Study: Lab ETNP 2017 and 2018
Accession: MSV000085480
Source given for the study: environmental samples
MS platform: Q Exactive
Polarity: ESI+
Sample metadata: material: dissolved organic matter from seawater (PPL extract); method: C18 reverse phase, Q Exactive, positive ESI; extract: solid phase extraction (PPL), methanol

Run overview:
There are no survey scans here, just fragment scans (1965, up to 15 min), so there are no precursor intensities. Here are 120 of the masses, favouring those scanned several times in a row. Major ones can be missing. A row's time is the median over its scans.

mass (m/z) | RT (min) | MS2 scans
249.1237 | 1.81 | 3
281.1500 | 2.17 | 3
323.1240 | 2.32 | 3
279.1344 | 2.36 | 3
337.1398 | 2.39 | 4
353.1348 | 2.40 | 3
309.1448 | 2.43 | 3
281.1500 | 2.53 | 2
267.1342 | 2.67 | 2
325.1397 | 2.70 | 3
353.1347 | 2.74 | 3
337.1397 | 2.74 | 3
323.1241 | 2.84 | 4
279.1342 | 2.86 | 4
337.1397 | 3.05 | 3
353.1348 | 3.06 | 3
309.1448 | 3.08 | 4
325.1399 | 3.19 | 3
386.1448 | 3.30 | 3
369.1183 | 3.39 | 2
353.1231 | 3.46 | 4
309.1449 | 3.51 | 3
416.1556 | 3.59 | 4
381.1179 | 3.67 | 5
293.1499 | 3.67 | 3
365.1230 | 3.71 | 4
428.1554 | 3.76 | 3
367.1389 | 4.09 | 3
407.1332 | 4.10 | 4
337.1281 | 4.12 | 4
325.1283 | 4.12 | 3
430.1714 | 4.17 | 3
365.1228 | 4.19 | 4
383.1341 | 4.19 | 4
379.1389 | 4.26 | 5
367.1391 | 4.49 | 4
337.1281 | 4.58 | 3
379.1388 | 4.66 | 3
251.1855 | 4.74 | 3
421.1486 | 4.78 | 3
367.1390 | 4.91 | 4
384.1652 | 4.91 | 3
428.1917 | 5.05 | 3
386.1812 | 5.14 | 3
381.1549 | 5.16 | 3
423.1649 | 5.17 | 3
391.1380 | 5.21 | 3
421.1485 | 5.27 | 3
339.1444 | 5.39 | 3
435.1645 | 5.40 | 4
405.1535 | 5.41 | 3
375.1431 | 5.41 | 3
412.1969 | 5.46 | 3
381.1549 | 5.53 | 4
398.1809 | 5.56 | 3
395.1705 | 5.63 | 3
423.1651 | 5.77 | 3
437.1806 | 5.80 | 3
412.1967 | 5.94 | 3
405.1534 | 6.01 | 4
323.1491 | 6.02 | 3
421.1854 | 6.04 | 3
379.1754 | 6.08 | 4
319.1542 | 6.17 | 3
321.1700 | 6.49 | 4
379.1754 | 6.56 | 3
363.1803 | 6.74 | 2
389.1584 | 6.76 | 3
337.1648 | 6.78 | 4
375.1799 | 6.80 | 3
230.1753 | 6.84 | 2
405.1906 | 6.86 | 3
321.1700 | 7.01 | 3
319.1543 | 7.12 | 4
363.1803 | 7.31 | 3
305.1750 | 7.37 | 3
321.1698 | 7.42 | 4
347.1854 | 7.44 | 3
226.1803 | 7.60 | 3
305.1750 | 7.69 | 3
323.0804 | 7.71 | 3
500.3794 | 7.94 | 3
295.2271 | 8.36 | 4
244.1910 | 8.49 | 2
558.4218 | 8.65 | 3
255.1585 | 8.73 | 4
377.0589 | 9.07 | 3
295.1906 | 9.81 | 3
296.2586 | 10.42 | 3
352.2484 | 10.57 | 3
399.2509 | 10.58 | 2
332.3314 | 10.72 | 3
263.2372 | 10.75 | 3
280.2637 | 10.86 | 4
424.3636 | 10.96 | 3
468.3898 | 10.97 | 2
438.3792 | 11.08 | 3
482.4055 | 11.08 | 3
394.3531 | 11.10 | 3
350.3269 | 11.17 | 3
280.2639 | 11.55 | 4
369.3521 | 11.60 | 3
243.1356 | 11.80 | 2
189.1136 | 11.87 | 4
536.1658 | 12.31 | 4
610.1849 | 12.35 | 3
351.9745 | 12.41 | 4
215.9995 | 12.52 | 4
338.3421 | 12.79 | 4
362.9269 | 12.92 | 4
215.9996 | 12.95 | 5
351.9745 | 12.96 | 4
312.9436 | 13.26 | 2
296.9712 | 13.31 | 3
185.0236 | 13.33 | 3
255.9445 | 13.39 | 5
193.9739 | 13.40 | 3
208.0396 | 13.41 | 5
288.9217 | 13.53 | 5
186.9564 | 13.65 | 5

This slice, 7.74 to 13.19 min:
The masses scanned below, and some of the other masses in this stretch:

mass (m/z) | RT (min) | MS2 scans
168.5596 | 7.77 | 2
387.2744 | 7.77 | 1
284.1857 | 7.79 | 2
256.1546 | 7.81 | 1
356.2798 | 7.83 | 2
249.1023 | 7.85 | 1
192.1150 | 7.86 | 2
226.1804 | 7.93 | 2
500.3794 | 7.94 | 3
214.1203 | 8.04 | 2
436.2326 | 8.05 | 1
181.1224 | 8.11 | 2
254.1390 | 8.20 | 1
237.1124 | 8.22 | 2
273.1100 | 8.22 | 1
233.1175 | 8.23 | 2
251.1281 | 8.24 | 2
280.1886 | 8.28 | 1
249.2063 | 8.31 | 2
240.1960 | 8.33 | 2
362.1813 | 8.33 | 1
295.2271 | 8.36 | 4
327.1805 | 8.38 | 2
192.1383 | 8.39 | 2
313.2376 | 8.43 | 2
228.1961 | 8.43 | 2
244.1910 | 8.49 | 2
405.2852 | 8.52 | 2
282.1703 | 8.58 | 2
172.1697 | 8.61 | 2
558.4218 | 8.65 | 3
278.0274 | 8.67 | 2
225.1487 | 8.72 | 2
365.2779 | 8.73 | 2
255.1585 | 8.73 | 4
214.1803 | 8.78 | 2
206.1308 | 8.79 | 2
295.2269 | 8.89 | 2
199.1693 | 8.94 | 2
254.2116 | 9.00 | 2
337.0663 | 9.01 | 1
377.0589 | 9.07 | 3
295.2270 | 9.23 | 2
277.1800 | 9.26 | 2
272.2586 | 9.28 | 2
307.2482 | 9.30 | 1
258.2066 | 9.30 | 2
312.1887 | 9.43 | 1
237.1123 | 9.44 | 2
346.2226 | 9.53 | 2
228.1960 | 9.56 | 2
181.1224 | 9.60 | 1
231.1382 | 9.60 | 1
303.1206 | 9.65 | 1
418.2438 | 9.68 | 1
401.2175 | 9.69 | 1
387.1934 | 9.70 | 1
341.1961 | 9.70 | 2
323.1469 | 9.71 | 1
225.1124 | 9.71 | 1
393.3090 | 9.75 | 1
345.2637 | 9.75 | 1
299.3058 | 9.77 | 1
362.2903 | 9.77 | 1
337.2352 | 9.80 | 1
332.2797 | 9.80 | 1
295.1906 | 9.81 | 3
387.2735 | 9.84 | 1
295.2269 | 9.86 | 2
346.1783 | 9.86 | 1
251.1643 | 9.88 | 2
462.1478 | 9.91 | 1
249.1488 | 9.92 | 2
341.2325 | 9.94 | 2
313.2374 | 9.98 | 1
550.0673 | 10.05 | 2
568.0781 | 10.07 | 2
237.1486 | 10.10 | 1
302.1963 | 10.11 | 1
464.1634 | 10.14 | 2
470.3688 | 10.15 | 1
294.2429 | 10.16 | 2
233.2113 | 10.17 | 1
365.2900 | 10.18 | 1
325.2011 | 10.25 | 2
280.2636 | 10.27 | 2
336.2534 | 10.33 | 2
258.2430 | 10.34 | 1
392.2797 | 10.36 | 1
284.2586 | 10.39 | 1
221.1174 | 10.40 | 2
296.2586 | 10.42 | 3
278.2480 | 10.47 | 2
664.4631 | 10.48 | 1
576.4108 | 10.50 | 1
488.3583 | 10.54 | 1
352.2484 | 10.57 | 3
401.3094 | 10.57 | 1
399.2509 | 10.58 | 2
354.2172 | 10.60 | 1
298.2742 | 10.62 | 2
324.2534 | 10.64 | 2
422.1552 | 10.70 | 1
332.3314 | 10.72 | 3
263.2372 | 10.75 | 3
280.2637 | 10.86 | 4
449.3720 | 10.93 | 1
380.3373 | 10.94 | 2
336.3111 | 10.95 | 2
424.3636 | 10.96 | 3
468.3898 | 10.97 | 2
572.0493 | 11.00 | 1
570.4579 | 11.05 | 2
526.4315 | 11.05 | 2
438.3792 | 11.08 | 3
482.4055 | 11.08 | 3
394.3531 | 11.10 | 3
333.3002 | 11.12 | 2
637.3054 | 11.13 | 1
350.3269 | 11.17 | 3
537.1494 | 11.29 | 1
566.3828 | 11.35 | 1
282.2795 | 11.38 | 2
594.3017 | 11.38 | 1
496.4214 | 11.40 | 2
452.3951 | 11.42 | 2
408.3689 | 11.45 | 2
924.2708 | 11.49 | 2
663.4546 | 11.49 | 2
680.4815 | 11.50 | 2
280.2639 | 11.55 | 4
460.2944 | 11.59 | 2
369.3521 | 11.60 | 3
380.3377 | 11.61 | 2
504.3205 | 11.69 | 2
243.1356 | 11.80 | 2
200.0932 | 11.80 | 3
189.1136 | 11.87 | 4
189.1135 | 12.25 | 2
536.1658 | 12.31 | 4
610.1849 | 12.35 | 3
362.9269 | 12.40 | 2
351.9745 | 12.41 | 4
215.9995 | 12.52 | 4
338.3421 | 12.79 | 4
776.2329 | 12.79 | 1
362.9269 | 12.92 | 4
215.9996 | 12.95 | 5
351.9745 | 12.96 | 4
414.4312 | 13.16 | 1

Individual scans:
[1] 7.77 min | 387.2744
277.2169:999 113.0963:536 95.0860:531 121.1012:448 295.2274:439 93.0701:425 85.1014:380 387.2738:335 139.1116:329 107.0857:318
Composition C21H39O6+; not identified further. (p = 0.97).
Peak assignments:
m/z 387.2738 C21H39O6+ (precursor)
m/z 295.2274 C18H31O3+
m/z 277.2169 C18H29O2+
m/z 139.1116 C9H15O+
m/z 121.1012 C9H13+
m/z 113.0963 C7H13O+
m/z 107.0857 C8H11+
m/z 95.0860 C7H11+
m/z 93.0701 C7H9+
m/z 85.1014 C6H13+

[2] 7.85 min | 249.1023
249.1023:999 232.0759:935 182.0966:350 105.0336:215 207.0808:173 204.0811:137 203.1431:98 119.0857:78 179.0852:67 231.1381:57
Tentatively 2-cyano-3,3-diphenylprop-2-enamide, N#CC(C(N)=O)=C(c1ccccc1)c1ccccc1 or a related isomer (C16H12N2O, [M+H]+). (p = 0.50).
Chance of each structure for C16H12N2O [M+H]+:
2-cyano-3,3-diphenylprop-2-enamide, N#CC(C(N)=O)=C(c1ccccc1)c1ccccc1 0.27
none of these 0.73
Peak assignments:
m/z 249.1023 C16H13N2O+ (precursor)
m/z 232.0759 C16H10NO+
m/z 207.0808 C15H11O+
m/z 204.0811 C15H10N+
m/z 182.0966 C13H12N+
m/z 179.0852 C14H11+
m/z 105.0336 C7H5O+

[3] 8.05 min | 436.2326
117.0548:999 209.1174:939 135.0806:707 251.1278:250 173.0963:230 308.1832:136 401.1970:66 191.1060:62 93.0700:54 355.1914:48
C23H34NO7+; most likely C23H30O7 as [M+NH4]+. No structure assigned. (p = 0.99). Likely class: Benzene and substituted derivatives.
Chance of each structure for C23H30O7 [M+NH4]+:
CC(=O)OCC(O)COc1ccc(C(C)(C)c2ccc(OCC(O)CO)cc2)cc1 (in silico) 0.20
CC(=O)OC(CO)COc1ccc(C(C)(C)c2ccc(OCC(O)CO)cc2)cc1 (in silico) 0.04
none of these 0.76
Peak assignments:
m/z 401.1970 C23H29O6+
m/z 355.1914 C22H27O4+
m/z 251.1278 C14H19O4+
m/z 209.1174 C12H17O3+
m/z 191.1060 C12H15O2+
m/z 173.0963 C12H13O+
m/z 135.0806 C9H11O+
m/z 117.0548 C5H9O3+
m/z 93.0700 C7H9+

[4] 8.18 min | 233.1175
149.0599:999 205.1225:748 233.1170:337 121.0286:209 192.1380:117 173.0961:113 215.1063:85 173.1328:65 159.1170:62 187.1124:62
Composition C14H17O3+; not identified further. (p = 1.00). Likely class: Organooxygen compounds.
Peak assignments:
m/z 233.1170 C14H17O3+ (precursor)
m/z 215.1063 C14H15O2+
m/z 205.1225 C13H17O2+
m/z 187.1124 C13H15O+
m/z 173.0961 C12H13O+
m/z 159.1170 C12H15+
m/z 149.0599 C9H9O2+
m/z 121.0286 C7H5O2+

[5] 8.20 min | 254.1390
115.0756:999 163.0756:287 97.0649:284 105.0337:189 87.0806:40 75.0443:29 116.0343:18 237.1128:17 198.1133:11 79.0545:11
Composition C13H20NO4+; not identified further. (p = 1.00). Likely class: Benzene and substituted derivatives.
Peak assignments:
m/z 163.0756 C10H11O2+
m/z 115.0756 C6H11O2+
m/z 105.0337 C7H5O+
m/z 97.0649 C6H9O+
m/z 87.0806 C5H11O+

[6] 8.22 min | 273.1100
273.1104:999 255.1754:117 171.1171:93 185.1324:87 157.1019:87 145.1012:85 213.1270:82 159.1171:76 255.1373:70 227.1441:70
C14H18NaO4+; most likely C14H18O4 as [M+Na]+. No structure assigned. (p = 0.81).
Peak assignments:
m/z 273.1104 C14H18NaO4+ (precursor)
m/z 171.1171 C13H15+
m/z 159.1171 C12H15+
m/z 157.1019 C12H13+
m/z 145.1012 C11H13+

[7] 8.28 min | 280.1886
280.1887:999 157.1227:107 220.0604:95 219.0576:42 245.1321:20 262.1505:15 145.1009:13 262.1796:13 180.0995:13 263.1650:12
Composition C14H27NNaO3+; not identified further. This ion alone may not settle the call.

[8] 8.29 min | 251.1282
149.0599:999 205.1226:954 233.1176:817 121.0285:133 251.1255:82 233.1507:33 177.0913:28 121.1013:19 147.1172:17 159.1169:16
Comes out with scan 6, and together they fit one molecule, C14H18O4, as [M+Na]+ there and [M+H]+ here. That would make the ion C14H19O4+.
Chance of each structure for C14H18O4 [M+H]+:
5-(4-ethoxyphenyl)-3-methyl-5-oxopentanoic acid, CCOc1ccc(C(=O)CC(C)CC(=O)O)cc1 0.22
6-(4-ethoxyphenyl)-6-oxohexanoic acid, CCOc1ccc(C(=O)CCCCC(=O)O)cc1 0.17
none of these 0.61
Peak assignments:
m/z 251.1255 C14H19O4+ (precursor)
m/z 233.1176 C14H17O3+
m/z 205.1226 C13H17O2+
m/z 149.0599 C9H9O2+
m/z 121.0285 C7H5O2+

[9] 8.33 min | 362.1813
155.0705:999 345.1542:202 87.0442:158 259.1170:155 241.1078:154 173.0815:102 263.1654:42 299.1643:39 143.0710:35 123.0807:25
[M+NH4]+ of C16H24O8; best candidate, uncertain: CC1CC(=O)OC(C)CC(=O)OC(C)CC(=O)OC(C)CC(=O)O1. (p = 0.60).
Chance of each structure for C16H24O8 [M+NH4]+:
CC1CC(=O)OC(C)CC(=O)OC(C)CC(=O)OC(C)CC(=O)O1 0.60
none of these 0.40
Peak assignments:
m/z 345.1542 C16H25O8+
m/z 259.1170 C12H19O6+
m/z 241.1078 C12H17O5+
m/z 173.0815 C8H13O4+
m/z 155.0705 C8H11O3+
m/z 87.0442 C4H7O2+

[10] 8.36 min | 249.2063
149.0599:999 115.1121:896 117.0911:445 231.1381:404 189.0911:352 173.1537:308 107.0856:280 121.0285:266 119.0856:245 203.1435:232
C13H29O4+; most likely C13H28O4 as [M+H]+. No structure assigned.

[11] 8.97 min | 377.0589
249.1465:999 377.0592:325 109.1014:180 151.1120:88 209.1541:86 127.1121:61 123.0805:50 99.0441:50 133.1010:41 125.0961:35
Low-mass fragments fit 151.1120 C10H15O+, 127.1121 C8H15O+, 123.0805 C8H11O+, 109.1014 C8H13+.

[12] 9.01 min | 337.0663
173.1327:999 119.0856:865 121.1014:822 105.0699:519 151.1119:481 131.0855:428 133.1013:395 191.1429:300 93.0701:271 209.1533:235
Low-mass fragments fit 133.1013 C10H13+, 131.0855 C10H11+, 121.1014 C9H13+, 119.0856 C9H11+, 105.0699 C8H9+, 93.0701 C7H9+. Formula candidates: C14H18BrN4O+ 0.13.

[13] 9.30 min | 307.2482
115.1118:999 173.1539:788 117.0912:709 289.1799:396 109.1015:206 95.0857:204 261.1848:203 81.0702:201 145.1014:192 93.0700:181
C16H35O5+; most likely C16H34O5 as [M+H]+. No structure assigned. (p = 0.95). Likely class: Organooxygen compounds.
Chance of each structure for C16H34O5 [M+H]+:
CCCCOCC(C)OCC(C)OCC(C)OCC(C)O 0.09
2-[2-[2-(2-butoxypropoxy)propoxy]propoxy]propan-1-ol, CCCCOC(C)COC(C)COC(C)COC(C)CO 0.03
none of these 0.88
Peak assignments:
m/z 173.1539 C10H21O2+
m/z 145.1014 C11H13+
m/z 117.0912 C6H13O2+
m/z 115.1118 C7H15O+
m/z 109.1015 C8H13+
m/z 95.0857 C7H11+
m/z 93.0700 C7H9+
m/z 81.0702 C6H9+

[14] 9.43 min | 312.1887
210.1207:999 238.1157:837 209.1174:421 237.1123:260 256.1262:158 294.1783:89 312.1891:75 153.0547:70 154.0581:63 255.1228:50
Tentative composition C13H27N3NaO4+. (p = 0.65).
Peak assignments:
m/z 312.1891 C13H27N3NaO4+ (precursor)
m/z 294.1783 C13H25N3NaO3+
m/z 256.1262 C9H19N3NaO4+
m/z 238.1157 C9H17N3NaO3+
m/z 210.1207 C8H17N3NaO2+
m/z 209.1174 C12H17O3+
m/z 154.0581 C4H9N3NaO2+
m/z 153.0547 C8H9O3+

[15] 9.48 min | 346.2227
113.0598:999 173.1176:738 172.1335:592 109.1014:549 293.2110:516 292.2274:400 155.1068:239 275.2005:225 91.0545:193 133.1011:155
Composition C17H32NO6+; not identified further. This ion alone may not settle the call. (p = 0.91).
Peak assignments:
m/z 173.1176 C9H17O3+
m/z 172.1335 C9H18NO2+
m/z 155.1068 C9H15O2+
m/z 133.1011 C10H13+
m/z 113.0598 C6H9O2+
m/z 109.1014 C8H13+
m/z 91.0545 C7H7+

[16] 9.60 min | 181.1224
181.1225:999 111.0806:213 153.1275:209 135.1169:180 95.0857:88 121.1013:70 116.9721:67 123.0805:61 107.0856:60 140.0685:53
Composition C11H17O2+; not identified further. (p = 1.00).
Peak assignments:
m/z 181.1225 C11H17O2+ (precursor)
m/z 153.1275 C10H17O+
m/z 135.1169 C10H15+
m/z 123.0805 C8H11O+
m/z 121.1013 C9H13+
m/z 111.0806 C7H11O+
m/z 107.0856 C8H11+
m/z 95.0857 C7H11+

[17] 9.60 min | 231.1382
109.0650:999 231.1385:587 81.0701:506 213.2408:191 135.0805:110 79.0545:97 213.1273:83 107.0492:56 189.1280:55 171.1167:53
Composition C15H19O2+; not identified further. (p = 1.00).
Peak assignments:
m/z 231.1385 C15H19O2+ (precursor)
m/z 213.1273 C15H17O+
m/z 189.1280 C13H17O+
m/z 171.1167 C13H15+
m/z 135.0805 C9H11O+
m/z 109.0650 C7H9O+
m/z 107.0492 C7H7O+
m/z 81.0701 C6H9+
m/z 79.0545 C6H7+

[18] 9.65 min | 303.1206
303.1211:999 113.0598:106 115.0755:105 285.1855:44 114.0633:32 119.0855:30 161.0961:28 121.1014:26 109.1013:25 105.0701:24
C15H20NaO5+; most likely C15H20O5 as [M+Na]+. No structure assigned. (p = 0.92).
Peak assignments:
m/z 303.1211 C15H20NaO5+ (precursor)
m/z 161.0961 C11H13O+
m/z 121.1014 C9H13+
m/z 119.0855 C9H11+
m/z 115.0755 C6H11O2+
m/z 113.0598 C6H9O2+
m/z 109.1013 C8H13+
m/z 105.0701 C8H9+

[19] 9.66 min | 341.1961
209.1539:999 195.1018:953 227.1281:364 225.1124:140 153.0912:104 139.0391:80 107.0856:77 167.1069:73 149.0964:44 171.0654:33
Composition C18H29O6+; not identified further. (p = 0.99).
Peak assignments:
m/z 227.1281 C12H19O4+
m/z 225.1124 C12H17O4+
m/z 209.1539 C13H21O2+
m/z 195.1018 C11H15O3+
m/z 167.1069 C10H15O2+
m/z 153.0912 C9H13O2+
m/z 149.0964 C10H13O+
m/z 139.0391 C7H7O3+
m/z 107.0856 C8H11+

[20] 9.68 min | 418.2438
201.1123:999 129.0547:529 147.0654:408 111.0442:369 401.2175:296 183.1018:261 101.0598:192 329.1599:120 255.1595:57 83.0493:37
[M+NH4]+ of C20H32O8. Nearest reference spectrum (AA-BD)2 cylic, O=C1CCCCC(=O)OCCCCOC(=O)CCCCC(=O)OCCCCO1; the fit is partial, so an isomer is as likely.
Peak assignments:
m/z 401.2175 C20H33O8+
m/z 255.1595 C14H23O4+
m/z 201.1123 C10H17O4+
m/z 183.1018 C10H15O3+
m/z 147.0654 C6H11O4+
m/z 129.0547 C6H9O3+
m/z 111.0442 C6H7O2+
m/z 101.0598 C5H9O2+
m/z 83.0493 C5H7O+

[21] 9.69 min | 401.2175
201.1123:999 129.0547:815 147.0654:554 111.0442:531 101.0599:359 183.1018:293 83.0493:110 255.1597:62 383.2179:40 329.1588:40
Elutes with scan 20, and the two masses fit one molecule, C20H32O8, as [M+NH4]+ there and [M+H]+ here. The ion is then C20H33O8+.
Peak assignments:
m/z 255.1597 C14H23O4+
m/z 201.1123 C10H17O4+
m/z 183.1018 C10H15O3+
m/z 147.0654 C6H11O4+
m/z 129.0547 C6H9O3+
m/z 111.0442 C6H7O2+
m/z 101.0599 C5H9O2+
m/z 83.0493 C5H7O+

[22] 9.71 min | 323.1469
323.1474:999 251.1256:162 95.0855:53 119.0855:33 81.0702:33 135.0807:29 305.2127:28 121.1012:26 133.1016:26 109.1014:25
Composition C15H24NaO6+; not identified further. (p = 0.91).
Peak assignments:
m/z 323.1474 C15H24NaO6+ (precursor)
m/z 251.1256 C12H20NaO4+
m/z 135.0807 C9H11O+
m/z 133.1016 C10H13+
m/z 121.1012 C9H13+
m/z 119.0855 C9H11+
m/z 109.1014 C8H13+
m/z 95.0855 C7H11+
m/z 81.0702 C6H9+

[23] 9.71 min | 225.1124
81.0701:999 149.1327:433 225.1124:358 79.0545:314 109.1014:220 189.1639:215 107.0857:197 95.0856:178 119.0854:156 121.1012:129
C12H17O4+; most likely C12H16O4 as [M+H]+. No structure assigned. (p = 0.84).
Peak assignments:
m/z 225.1124 C12H17O4+ (precursor)
m/z 121.1012 C9H13+
m/z 119.0854 C9H11+
m/z 109.1014 C8H13+
m/z 107.0857 C8H11+
m/z 95.0856 C7H11+
m/z 81.0701 C6H9+
m/z 79.0545 C6H7+

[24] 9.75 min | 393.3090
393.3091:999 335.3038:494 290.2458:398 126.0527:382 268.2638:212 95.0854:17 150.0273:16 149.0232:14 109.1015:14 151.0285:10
Likely Myristamidopropyl betaine, CCCCCCCCCCCCCC(=O)NCCC[N+](C)(C)CC(=O)[O-] or a close isomer (C21H42N2O3, [M+Na]+). (p = 0.74). Likely class: Carboxylic acids and derivatives.
Peak assignments:
m/z 393.3091 C21H42N2NaO3+ (precursor)
m/z 335.3038 C19H40N2NaO+
m/z 290.2458 C17H33NNaO+
m/z 268.2638 C17H34NO+
m/z 126.0527 C4H9NNaO2+

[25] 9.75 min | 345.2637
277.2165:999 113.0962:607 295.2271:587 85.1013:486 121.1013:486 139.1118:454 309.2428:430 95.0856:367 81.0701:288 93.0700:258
Tentatively the lipid FA 18:1;O3 methyl ester (C19H36O5, [M+H]+). (p = 0.54).
Peak assignments:
m/z 309.2428 C19H33O3+
m/z 295.2271 C18H31O3+
m/z 277.2165 C18H29O2+
m/z 139.1118 C9H15O+
m/z 121.1013 C9H13+
m/z 113.0962 C7H13O+
m/z 95.0856 C7H11+
m/z 93.0700 C7H9+
m/z 85.1013 C6H13+
m/z 81.0701 C6H9+

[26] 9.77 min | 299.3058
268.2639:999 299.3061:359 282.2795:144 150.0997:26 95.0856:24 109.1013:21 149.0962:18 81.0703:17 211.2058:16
Tentatively N-[3-(methylamino)propyl]tetradecanamide, CCCCCCCCCCCCCC(=O)NCCCNC or a related isomer (C18H38N2O, [M+H]+). (p = 0.66).
Peak assignments:
m/z 299.3061 C18H39N2O+ (precursor)
m/z 282.2795 C18H36NO+
m/z 268.2639 C17H34NO+

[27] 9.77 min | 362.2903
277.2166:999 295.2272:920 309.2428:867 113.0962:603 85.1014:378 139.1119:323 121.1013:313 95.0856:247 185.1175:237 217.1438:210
Elutes with scan 25, and the two masses fit one molecule, C19H36O5, as [M+H]+ there and [M+NH4]+ here. Tentatively the lipid FA 18:1;O3 methyl ester (C19H36O5, [M+NH4]+). (p = 0.56).
Peak assignments:
m/z 309.2428 C19H33O3+
m/z 295.2272 C18H31O3+
m/z 277.2166 C18H29O2+
m/z 217.1438 C11H21O4+
m/z 185.1175 C10H17O3+
m/z 139.1119 C9H15O+
m/z 121.1013 C9H13+
m/z 113.0962 C7H13O+
m/z 95.0856 C7H11+
m/z 85.1014 C6H13+

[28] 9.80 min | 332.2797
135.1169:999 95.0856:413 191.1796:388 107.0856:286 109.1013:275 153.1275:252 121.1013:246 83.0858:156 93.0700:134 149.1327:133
C18H38NO4+; most likely C18H34O4 as [M+NH4]+. No structure assigned. (p = 0.89).
Chance of each structure for C18H34O4 [M+NH4]+:
CC(C)CC(C)(C#CC(C)(CC(C)C)OCCO)OCCO 0.29
none of these 0.71
Peak assignments:
m/z 153.1275 C10H17O+
m/z 149.1327 C11H17+
m/z 135.1169 C10H15+
m/z 121.1013 C9H13+
m/z 109.1013 C8H13+
m/z 107.0856 C8H11+
m/z 95.0856 C7H11+
m/z 93.0700 C7H9+
m/z 83.0858 C6H11+

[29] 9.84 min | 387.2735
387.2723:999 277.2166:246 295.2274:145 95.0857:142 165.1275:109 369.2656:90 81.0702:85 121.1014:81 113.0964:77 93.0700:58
C21H39O6+; most likely C21H38O6 as [M+H]+. No structure assigned. (p = 0.76).
Peak assignments:
m/z 387.2723 C21H39O6+ (precursor)
m/z 295.2274 C18H31O3+
m/z 277.2166 C18H29O2+
m/z 165.1275 C11H17O+
m/z 121.1014 C9H13+
m/z 113.0964 C7H13O+
m/z 95.0857 C7H11+
m/z 93.0700 C7H9+
m/z 81.0702 C6H9+

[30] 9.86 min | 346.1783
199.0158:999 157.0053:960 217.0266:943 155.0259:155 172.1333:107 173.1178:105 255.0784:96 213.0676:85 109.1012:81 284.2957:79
Low-mass fragments fit 173.1178 C9H17O3+, 172.1333 C9H18NO2+, 109.1012 C8H13+.

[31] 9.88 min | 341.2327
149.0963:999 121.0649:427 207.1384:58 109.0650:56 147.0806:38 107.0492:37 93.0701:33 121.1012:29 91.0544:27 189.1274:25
Tentative composition C19H33O5+. (p = 0.69).
Peak assignments:
m/z 207.1384 C13H19O2+
m/z 149.0963 C10H13O+
m/z 121.0649 C8H9O+
m/z 109.0650 C7H9O+

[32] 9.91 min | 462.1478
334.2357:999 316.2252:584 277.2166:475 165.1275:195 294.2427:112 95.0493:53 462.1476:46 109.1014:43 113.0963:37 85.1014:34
Low-mass fragments fit 165.1275 C11H17O+, 95.0493 C6H7O+.

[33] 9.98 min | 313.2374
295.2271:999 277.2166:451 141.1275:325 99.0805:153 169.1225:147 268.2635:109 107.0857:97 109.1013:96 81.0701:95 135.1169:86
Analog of FA 18:2;O; mass difference +15.9949, +O. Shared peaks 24, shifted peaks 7. So [M+H]+ of C18H32O4. Likely change: an extra oxygen (hydroxylated or oxidized form). The link is tentative.
Peak assignments:
m/z 295.2271 C18H31O3+
m/z 277.2166 C18H29O2+
m/z 169.1225 C10H17O2+
m/z 135.1169 C10H15+
m/z 109.1013 C8H13+
m/z 107.0857 C8H11+
m/z 99.0805 C6H11O+
m/z 81.0701 C6H9+

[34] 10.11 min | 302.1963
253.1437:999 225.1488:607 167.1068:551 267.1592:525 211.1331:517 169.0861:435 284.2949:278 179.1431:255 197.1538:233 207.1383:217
Composition C15H28NO5+; not identified further. (p = 1.00).
Peak assignments:
m/z 267.1592 C15H23O4+
m/z 253.1437 C14H21O4+
m/z 225.1488 C13H21O3+
m/z 211.1331 C12H19O3+
m/z 207.1383 C13H19O2+
m/z 197.1538 C12H21O2+
m/z 179.1431 C12H19O+
m/z 169.0861 C9H13O3+
m/z 167.1068 C10H15O2+

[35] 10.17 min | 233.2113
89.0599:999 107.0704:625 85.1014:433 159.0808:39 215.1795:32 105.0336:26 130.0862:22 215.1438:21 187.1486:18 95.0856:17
C13H29O3+; most likely C13H28O3 as [M+H]+. No structure assigned. (p = 0.99).
Chance of each structure for C13H28O3 [M+H]+:
2-(2-nonoxyethoxy)ethanol, CCCCCCCCCOCCOCCO 0.27
2-[2-(7-methyloctoxy)ethoxy]ethanol, CC(C)CCCCCCOCCOCCO 0.10
none of these 0.63
Peak assignments:
m/z 107.0704 C4H11O3+
m/z 85.1014 C6H13+

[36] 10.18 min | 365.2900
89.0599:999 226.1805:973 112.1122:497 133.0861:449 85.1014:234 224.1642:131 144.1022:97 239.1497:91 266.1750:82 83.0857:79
Tentative composition C19H41O6+. This ion alone may not settle the call. (p = 0.86).
Peak assignments:
m/z 239.1497 C10H23O6+
m/z 133.0861 C6H13O3+
m/z 89.0599 C4H9O2+
m/z 85.1014 C6H13+
m/z 83.0857 C6H11+

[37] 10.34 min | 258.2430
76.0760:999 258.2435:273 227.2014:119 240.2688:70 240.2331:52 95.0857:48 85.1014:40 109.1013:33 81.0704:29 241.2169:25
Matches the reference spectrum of Lauric isopropanolamide. Formula C15H31NO2, ion [M+H]+, structure CCCCCCCCCCCC(=O)NCC(C)O. Chain, branch and double-bond positions are not determined. Belongs to Fatty Acyls.
Peak assignments:
m/z 258.2435 C15H32NO2+ (precursor)
m/z 241.2169 C15H29O2+
m/z 240.2331 C15H30NO+
m/z 109.1013 C8H13+
m/z 95.0857 C7H11+
m/z 85.1014 C6H13+
m/z 81.0704 C6H9+
m/z 76.0760 C3H10NO+

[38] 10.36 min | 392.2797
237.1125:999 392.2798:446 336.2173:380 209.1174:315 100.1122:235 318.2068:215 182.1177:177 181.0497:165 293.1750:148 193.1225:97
C23H38NO4+; most likely C23H37NO4 as [M+H]+. No structure assigned. (p = 0.87).
Peak assignments:
m/z 392.2798 C23H38NO4+ (precursor)
m/z 336.2173 C19H30NO4+
m/z 318.2068 C19H28NO3+
m/z 293.1750 C17H25O4+
m/z 237.1125 C13H17O4+
m/z 209.1174 C12H17O3+
m/z 193.1225 C12H17O2+
m/z 182.1177 C10H16NO2+
m/z 181.0497 C9H9O4+
m/z 100.1122 C6H14N+

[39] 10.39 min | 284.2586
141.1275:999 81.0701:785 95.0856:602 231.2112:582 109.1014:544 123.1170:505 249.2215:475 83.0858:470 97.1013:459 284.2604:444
Composition C17H34NO2+; not identified further. (p = 1.00).
Peak assignments:
m/z 284.2604 C17H34NO2+ (precursor)
m/z 249.2215 C17H29O+
m/z 231.2112 C17H27+
m/z 141.1275 C9H17O+
m/z 123.1170 C9H15+
m/z 109.1014 C8H13+
m/z 97.1013 C7H13+
m/z 95.0856 C7H11+
m/z 83.0858 C6H11+
m/z 81.0701 C6H9+

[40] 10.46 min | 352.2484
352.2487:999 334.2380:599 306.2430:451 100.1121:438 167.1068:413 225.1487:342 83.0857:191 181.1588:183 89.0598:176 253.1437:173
Composition C20H34NO4+; not identified further. (p = 1.00).
Peak assignments:
m/z 352.2487 C20H34NO4+ (precursor)
m/z 334.2380 C20H32NO3+
m/z 306.2430 C19H32NO2+
m/z 253.1437 C14H21O4+
m/z 225.1487 C13H21O3+
m/z 181.1588 C12H21O+
m/z 167.1068 C10H15O2+
m/z 100.1121 C6H14N+
m/z 83.0857 C6H11+

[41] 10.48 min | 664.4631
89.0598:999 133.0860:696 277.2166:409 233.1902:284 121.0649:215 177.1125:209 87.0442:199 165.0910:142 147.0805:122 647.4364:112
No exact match. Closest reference: Nonoxynol-9, CCCCCCCCCc1ccc(OCCOCCOCCOCCOCCOCCOCCOCCOCCO)cc1 ([M+NH4]+ 634.4525), shifted by +30.0106 (+CH2O). 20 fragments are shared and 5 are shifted. Likely C34H62O11, observed as [M+NH4]+. The formula is firmer than the structure.
Peak assignments:
m/z 647.4364 C34H63O11+
m/z 277.2166 C18H29O2+
m/z 177.1125 C8H17O4+
m/z 165.0910 C10H13O2+
m/z 147.0805 C10H11O+
m/z 133.0860 C6H13O3+
m/z 121.0649 C8H9O+
m/z 89.0598 C4H9O2+
m/z 87.0442 C4H7O2+

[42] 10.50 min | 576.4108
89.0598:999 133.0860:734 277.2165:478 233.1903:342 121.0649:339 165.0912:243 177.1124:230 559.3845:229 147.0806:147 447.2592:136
[M+NH4]+ of C30H54O9; best candidate, uncertain: Anapoe-X-114, CC(C)(C)CC(C)(C)c1ccc(OCCOCCOCCOCCOCCOCCOCCOCCO)cc1. (p = 0.53).
Chance of each structure for C30H54O9 [M+NH4]+:
Anapoe-X-114, CC(C)(C)CC(C)(C)c1ccc(OCCOCCOCCOCCOCCOCCOCCOCCO)cc1 0.53
CCCCCCCCc1ccc(OCCOCCOCCOCCOCCOCCOCCOCCO)cc1 0.11
none of these 0.36
Peak assignments:
m/z 559.3845 C30H55O9+
m/z 447.2592 C22H39O9+
m/z 277.2165 C18H29O2+
m/z 233.1903 C16H25O+
m/z 177.1124 C8H17O4+
m/z 165.0912 C10H13O2+
m/z 147.0806 C10H11O+
m/z 133.0860 C6H13O3+
m/z 121.0649 C8H9O+
m/z 89.0598 C4H9O2+

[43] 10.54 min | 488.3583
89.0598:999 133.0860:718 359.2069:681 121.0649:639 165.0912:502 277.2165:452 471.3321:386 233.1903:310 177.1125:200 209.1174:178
[M+NH4]+ of C26H46O7, probably CC(C)(C)CC(C)(C)c1ccc(OCCOCCOCCOCCOCCOCCO)cc1. (p = 0.78). Likely class: Benzene and substituted derivatives.
Chance of each structure for C26H46O7 [M+NH4]+:
CC(C)(C)CC(C)(C)c1ccc(OCCOCCOCCOCCOCCOCCO)cc1 0.78
none of these 0.22
Peak assignments:
m/z 471.3321 C26H47O7+
m/z 359.2069 C18H31O7+
m/z 233.1903 C16H25O+
m/z 209.1174 C12H17O3+
m/z 165.0912 C10H13O2+
m/z 121.0649 C8H9O+

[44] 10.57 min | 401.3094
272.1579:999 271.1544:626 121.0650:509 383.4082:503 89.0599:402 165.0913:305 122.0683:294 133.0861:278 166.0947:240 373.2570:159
Low-mass fragments fit 165.0913 C10H13O2+, 133.0861 C6H13O3+, 121.0650 C8H9O+, 89.0599 C4H9O2+.

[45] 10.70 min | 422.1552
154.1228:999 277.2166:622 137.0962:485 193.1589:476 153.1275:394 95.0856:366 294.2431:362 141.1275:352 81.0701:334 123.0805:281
Low-mass fragments fit 154.1228 C9H16NO+, 153.1275 C10H17O+, 141.1275 C9H17O+, 137.0962 C9H13O+, 123.0805 C8H11O+, 95.0856 C7H11+, 81.0701 C6H9+. Formula candidates: C21H29NO4PS+ 0.09.

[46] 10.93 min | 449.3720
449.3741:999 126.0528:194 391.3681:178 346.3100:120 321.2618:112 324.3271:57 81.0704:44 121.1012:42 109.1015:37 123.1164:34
Tentative composition C25H50N2NaO3+. (p = 0.64).
Chance of each structure for C25H50N2O3 [M+Na]+:
carboxymethyl-dimethyl-[3-(octadecanoylamino)propyl]azanium, CCCCCCCCCCCCCCCCCC(=O)NCCC[N+](C)(C)CC(=O)[O-] 0.26
none of these 0.74
Peak assignments:
m/z 449.3741 C25H50N2NaO3+ (precursor)
m/z 391.3681 C25H47N2O+
m/z 346.3100 C23H40NO+
m/z 324.3271 C21H42NO+
m/z 126.0528 C4H9NNaO2+
m/z 123.1164 C9H15+
m/z 121.1012 C9H13+
m/z 109.1015 C8H13+
m/z 81.0704 C6H9+

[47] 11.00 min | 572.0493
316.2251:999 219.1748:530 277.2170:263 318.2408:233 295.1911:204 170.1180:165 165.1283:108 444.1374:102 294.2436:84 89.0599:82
Low-mass fragments fit 170.1180 C9H16NO2+, 89.0599 C4H9O2+.

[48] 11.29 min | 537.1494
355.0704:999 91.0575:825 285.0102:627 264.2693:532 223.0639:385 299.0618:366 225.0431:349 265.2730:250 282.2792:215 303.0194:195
Likely siloxane background ion. (p = 0.95)

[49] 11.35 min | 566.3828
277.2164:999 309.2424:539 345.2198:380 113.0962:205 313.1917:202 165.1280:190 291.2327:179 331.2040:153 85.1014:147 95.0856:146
Formula candidates: C28H57NO8P+ 0.55. Top candidate: [M+H]+ of C28H56NO8P. Under C28H57NO8P+: peaks explained: 345.2198 C18H34O4P+, 331.2040 C17H32O4P+, 309.2424 C19H33O3+, 291.2327 C19H31O2+, 277.2164 C18H29O2+, 165.1280 C11H17O+, 113.0962 C7H13O+, 95.0856 C7H11+, 85.1014 C6H13+.

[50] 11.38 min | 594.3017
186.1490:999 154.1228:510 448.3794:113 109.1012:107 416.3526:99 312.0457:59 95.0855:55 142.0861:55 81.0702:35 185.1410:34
Low-mass fragments fit 154.1228 C9H16NO+, 142.0861 C7H12NO2+, 109.1012 C8H13+, 95.0855 C7H11+.

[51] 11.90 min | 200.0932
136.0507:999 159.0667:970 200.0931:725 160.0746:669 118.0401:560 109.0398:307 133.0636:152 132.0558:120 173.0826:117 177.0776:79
Composition C10H10N5+; not identified further. (p = 0.93).
Peak assignments:
m/z 200.0931 C10H10N5+ (precursor)
m/z 173.0826 C9H9N4+
m/z 160.0746 C8H8N4+•
m/z 159.0667 C8H7N4+
m/z 133.0636 C7H7N3+•
m/z 132.0558 C7H6N3+
m/z 118.0401 C6H4N3+

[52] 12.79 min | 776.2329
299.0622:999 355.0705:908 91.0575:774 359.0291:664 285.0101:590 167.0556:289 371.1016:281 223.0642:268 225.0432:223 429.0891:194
Likely siloxane background ion. (p = 0.95)

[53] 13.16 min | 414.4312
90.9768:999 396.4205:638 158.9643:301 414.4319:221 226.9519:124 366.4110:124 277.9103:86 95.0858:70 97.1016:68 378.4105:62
C26H56NO2+; most likely C26H55NO2 as [M+H]+. No structure assigned. Some main peaks are unassigned, so the spectrum may be mixed.

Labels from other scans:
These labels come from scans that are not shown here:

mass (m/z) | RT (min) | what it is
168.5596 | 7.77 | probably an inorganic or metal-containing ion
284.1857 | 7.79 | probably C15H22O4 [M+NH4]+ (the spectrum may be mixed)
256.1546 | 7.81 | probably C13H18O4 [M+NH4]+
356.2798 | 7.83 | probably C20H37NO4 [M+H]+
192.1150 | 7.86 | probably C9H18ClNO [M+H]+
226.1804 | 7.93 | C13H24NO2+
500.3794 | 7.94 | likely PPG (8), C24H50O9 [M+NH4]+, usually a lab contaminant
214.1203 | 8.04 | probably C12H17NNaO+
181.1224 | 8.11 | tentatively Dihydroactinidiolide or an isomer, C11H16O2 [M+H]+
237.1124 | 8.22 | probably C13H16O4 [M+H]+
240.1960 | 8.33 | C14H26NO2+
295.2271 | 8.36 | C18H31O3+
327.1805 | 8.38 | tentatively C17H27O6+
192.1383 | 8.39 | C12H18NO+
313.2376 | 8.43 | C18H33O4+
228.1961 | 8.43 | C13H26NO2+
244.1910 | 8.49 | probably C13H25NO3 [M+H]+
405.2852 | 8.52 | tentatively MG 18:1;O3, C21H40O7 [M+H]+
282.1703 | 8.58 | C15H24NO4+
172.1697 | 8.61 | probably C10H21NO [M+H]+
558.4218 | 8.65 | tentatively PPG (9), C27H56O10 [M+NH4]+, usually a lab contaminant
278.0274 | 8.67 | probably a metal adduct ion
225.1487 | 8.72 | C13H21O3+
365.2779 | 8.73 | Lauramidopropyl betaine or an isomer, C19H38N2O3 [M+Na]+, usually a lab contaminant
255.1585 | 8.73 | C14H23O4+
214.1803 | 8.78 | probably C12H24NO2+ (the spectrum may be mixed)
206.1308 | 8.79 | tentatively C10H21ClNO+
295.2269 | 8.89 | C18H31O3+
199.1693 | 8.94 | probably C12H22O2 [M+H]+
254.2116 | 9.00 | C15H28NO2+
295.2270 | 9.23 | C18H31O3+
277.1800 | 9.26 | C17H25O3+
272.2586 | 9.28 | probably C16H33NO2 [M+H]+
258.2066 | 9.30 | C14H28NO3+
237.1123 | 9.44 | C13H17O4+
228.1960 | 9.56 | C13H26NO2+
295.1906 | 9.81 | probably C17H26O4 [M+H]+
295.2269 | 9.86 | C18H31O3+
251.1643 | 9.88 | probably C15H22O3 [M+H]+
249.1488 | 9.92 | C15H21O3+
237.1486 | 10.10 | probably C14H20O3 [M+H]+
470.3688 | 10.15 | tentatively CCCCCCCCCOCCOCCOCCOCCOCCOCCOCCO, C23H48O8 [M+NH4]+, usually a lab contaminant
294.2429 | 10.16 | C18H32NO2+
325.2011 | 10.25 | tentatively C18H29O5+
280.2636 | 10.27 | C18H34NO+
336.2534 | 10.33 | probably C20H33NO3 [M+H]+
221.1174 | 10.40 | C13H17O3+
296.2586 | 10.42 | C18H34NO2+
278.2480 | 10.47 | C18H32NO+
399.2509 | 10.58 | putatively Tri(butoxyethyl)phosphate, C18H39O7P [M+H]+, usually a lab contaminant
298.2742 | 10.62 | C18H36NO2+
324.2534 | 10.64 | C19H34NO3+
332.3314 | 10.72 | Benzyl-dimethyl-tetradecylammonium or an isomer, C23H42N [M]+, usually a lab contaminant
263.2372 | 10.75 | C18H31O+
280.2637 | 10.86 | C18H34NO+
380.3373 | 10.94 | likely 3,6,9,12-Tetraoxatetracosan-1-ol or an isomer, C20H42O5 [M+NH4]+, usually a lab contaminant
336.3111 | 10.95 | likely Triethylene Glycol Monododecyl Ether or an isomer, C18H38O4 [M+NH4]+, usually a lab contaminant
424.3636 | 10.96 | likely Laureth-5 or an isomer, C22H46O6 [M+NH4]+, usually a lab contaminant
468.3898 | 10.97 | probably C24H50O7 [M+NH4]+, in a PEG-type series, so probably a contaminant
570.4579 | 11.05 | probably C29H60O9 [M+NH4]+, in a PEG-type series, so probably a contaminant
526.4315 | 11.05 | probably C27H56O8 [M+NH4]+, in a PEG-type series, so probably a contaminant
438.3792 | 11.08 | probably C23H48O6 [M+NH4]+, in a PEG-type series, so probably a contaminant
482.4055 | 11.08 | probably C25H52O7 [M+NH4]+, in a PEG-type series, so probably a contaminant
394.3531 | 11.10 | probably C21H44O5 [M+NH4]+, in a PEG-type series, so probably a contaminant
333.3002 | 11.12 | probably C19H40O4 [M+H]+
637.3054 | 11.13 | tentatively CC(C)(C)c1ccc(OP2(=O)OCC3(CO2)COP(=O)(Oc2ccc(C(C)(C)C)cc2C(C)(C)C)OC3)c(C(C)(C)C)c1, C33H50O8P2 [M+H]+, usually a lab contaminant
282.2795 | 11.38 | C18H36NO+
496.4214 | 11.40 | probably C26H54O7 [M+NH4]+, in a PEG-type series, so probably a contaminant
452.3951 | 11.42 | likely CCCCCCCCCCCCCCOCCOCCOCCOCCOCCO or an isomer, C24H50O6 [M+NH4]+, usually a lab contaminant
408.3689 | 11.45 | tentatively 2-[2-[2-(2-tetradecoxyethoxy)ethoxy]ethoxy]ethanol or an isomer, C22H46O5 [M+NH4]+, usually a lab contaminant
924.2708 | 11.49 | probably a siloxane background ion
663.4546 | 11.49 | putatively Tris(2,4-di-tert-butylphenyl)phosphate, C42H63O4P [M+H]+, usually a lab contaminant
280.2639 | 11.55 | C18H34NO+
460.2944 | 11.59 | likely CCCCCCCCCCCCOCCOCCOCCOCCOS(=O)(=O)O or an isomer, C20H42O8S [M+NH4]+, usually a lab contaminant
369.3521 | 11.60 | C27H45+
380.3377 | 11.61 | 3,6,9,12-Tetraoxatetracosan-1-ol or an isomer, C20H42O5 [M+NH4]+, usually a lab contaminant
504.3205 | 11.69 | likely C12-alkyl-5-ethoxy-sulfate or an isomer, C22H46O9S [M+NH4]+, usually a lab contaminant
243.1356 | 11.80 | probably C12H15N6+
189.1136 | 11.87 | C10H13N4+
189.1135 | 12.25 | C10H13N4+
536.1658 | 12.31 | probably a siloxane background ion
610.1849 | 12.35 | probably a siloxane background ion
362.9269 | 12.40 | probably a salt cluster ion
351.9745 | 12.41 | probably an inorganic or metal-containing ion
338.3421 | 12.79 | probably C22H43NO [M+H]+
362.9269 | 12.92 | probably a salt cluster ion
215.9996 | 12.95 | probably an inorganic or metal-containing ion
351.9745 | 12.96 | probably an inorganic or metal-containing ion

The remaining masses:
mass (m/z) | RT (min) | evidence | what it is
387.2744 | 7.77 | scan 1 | C21H39O6+
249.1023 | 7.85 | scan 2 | tentatively 2-cyano-3,3-diphenylprop-2-enamide or an isomer, C16H12N2O [M+H]+
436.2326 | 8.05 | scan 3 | probably C23H30O7 [M+NH4]+
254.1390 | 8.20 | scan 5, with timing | probably [M+NH4]+ of the molecule that gives 237.1124 (C13H16O4)
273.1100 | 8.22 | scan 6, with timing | probably [M+Na]+ of the molecule that gives 251.1281 (C14H18O4)
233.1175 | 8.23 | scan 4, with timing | probably [M+H-H2O]+ of the molecule that gives 251.1281 (C14H18O4)
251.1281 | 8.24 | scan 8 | probably C14H18O4 [M+H]+
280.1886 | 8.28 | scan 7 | probably C14H27NNaO3+
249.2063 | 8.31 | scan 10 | probably C13H28O4 [M+H]+
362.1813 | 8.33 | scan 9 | tentatively CC1CC(=O)OC(C)CC(=O)OC(C)CC(=O)OC(C)CC(=O)O1, C16H24O8 [M+NH4]+
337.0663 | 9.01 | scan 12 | unknown
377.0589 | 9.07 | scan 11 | unknown
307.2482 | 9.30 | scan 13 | probably C16H34O5 [M+H]+
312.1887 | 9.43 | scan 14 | tentatively C13H27N3NaO4+
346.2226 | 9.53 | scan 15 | probably C17H32NO6+
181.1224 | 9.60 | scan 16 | C11H17O2+
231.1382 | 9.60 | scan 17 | C15H19O2+
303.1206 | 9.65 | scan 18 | probably C15H20O5 [M+Na]+
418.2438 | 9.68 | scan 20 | tentatively (AA-BD)2 cylic or an isomer, C20H32O8 [M+NH4]+, usually a lab contaminant
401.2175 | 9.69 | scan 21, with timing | probably [M+H]+ of the molecule that gives 418.2438 (tentatively (AA-BD)2 cylic or an isomer), usually a lab contaminant
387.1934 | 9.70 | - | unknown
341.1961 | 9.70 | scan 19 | C18H29O6+
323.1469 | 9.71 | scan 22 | C15H24NaO6+
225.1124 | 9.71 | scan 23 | probably C12H16O4 [M+H]+
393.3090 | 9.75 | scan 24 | likely Myristamidopropyl betaine or an isomer, C21H42N2O3 [M+Na]+, usually a lab contaminant
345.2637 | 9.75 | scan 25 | tentatively FA 18:1;O3 methyl ester, C19H36O5 [M+H]+
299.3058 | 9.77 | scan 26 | tentatively N-[3-(methylamino)propyl]tetradecanamide or an isomer, C18H38N2O [M+H]+, usually a lab contaminant
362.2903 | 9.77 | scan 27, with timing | probably [M+NH4]+ of the molecule that gives 345.2637 (tentatively FA 18:1;O3 methyl ester)
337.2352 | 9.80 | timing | probably [M+Na]+ of the molecule that gives 332.2797 (C18H34O4)
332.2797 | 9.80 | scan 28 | probably C18H34O4 [M+NH4]+
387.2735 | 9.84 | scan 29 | probably C21H38O6 [M+H]+
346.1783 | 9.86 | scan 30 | unknown
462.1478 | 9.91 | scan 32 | unknown
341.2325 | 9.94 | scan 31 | tentatively C19H33O5+
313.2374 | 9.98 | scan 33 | probably C18H32O4 [M+H]+
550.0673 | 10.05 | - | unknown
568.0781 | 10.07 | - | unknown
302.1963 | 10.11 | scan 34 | C15H28NO5+
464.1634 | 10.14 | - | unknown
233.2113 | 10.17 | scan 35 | probably C13H28O3 [M+H]+
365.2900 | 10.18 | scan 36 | tentatively C19H41O6+
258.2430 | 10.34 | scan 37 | putatively Lauric isopropanolamide or an isomer, C15H31NO2 [M+H]+
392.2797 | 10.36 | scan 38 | probably C23H37NO4 [M+H]+
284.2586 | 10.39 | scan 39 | C17H34NO2+
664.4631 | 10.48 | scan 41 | probably C34H62O11 [M+NH4]+, in a PEG-type series, so probably a contaminant
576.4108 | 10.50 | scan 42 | tentatively Anapoe-X-114, C30H54O9 [M+NH4]+, usually a lab contaminant
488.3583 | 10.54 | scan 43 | likely CC(C)(C)CC(C)(C)c1ccc(OCCOCCOCCOCCOCCOCCO)cc1, C26H46O7 [M+NH4]+, usually a lab contaminant
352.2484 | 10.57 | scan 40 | C20H34NO4+
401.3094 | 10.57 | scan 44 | unknown
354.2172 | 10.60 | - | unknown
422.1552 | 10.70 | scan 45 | unknown
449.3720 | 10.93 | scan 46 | tentatively C25H50N2NaO3+
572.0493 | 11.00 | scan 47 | unknown
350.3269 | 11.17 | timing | probably [M+NH4]+ of the molecule that gives 333.3002 (C19H40O4)
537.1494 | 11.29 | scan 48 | probably a siloxane background ion
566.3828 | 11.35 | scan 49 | unknown
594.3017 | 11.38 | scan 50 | unknown
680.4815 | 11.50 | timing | probably [M+NH4]+ of the molecule that gives 663.4546 (putatively Tris(2,4-di-tert-butylphenyl)phosphate), usually a lab contaminant
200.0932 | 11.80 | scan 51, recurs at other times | C10H10N5+ (perhaps background, or a peak's tail)
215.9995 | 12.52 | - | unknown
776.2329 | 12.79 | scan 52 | probably a siloxane background ion
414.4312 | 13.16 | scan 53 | probably C26H55NO2 [M+H]+ (the spectrum may be mixed)

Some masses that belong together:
- At 8.22 min, 2 masses probably come from one molecule, C13H16O4: 237.1124 [M+H]+ and 254.1390 [M+NH4]+.
- At 8.24 min, 3 masses probably come from one molecule, C14H18O4: 251.1281 [M+H]+, 273.1100 [M+Na]+ and 233.1175 [M+H-H2O]+.
- At 9.68 min, 2 masses probably come from one molecule, tentatively (AA-BD)2 cylic or an isomer (C20H32O8), usually a lab contaminant: 418.2438 [M+NH4]+ and 401.2175 [M+H]+.
- At 9.75 min, 2 masses probably come from one molecule, tentatively FA 18:1;O3 methyl ester (C19H36O5): 345.2637 [M+H]+ and 362.2903 [M+NH4]+.
- At 9.80 min, 2 masses probably come from one molecule, C18H34O4: 332.2797 [M+NH4]+ and 337.2352 [M+Na]+.
- At 11.12 min, 2 masses probably come from one molecule, C19H40O4: 333.3002 [M+H]+ and 350.3269 [M+NH4]+.
- At 11.49 min, 2 masses probably come from one molecule, putatively Tris(2,4-di-tert-butylphenyl)phosphate (C42H63O4P), usually a lab contaminant: 663.4546 [M+H]+ and 680.4815 [M+NH4]+.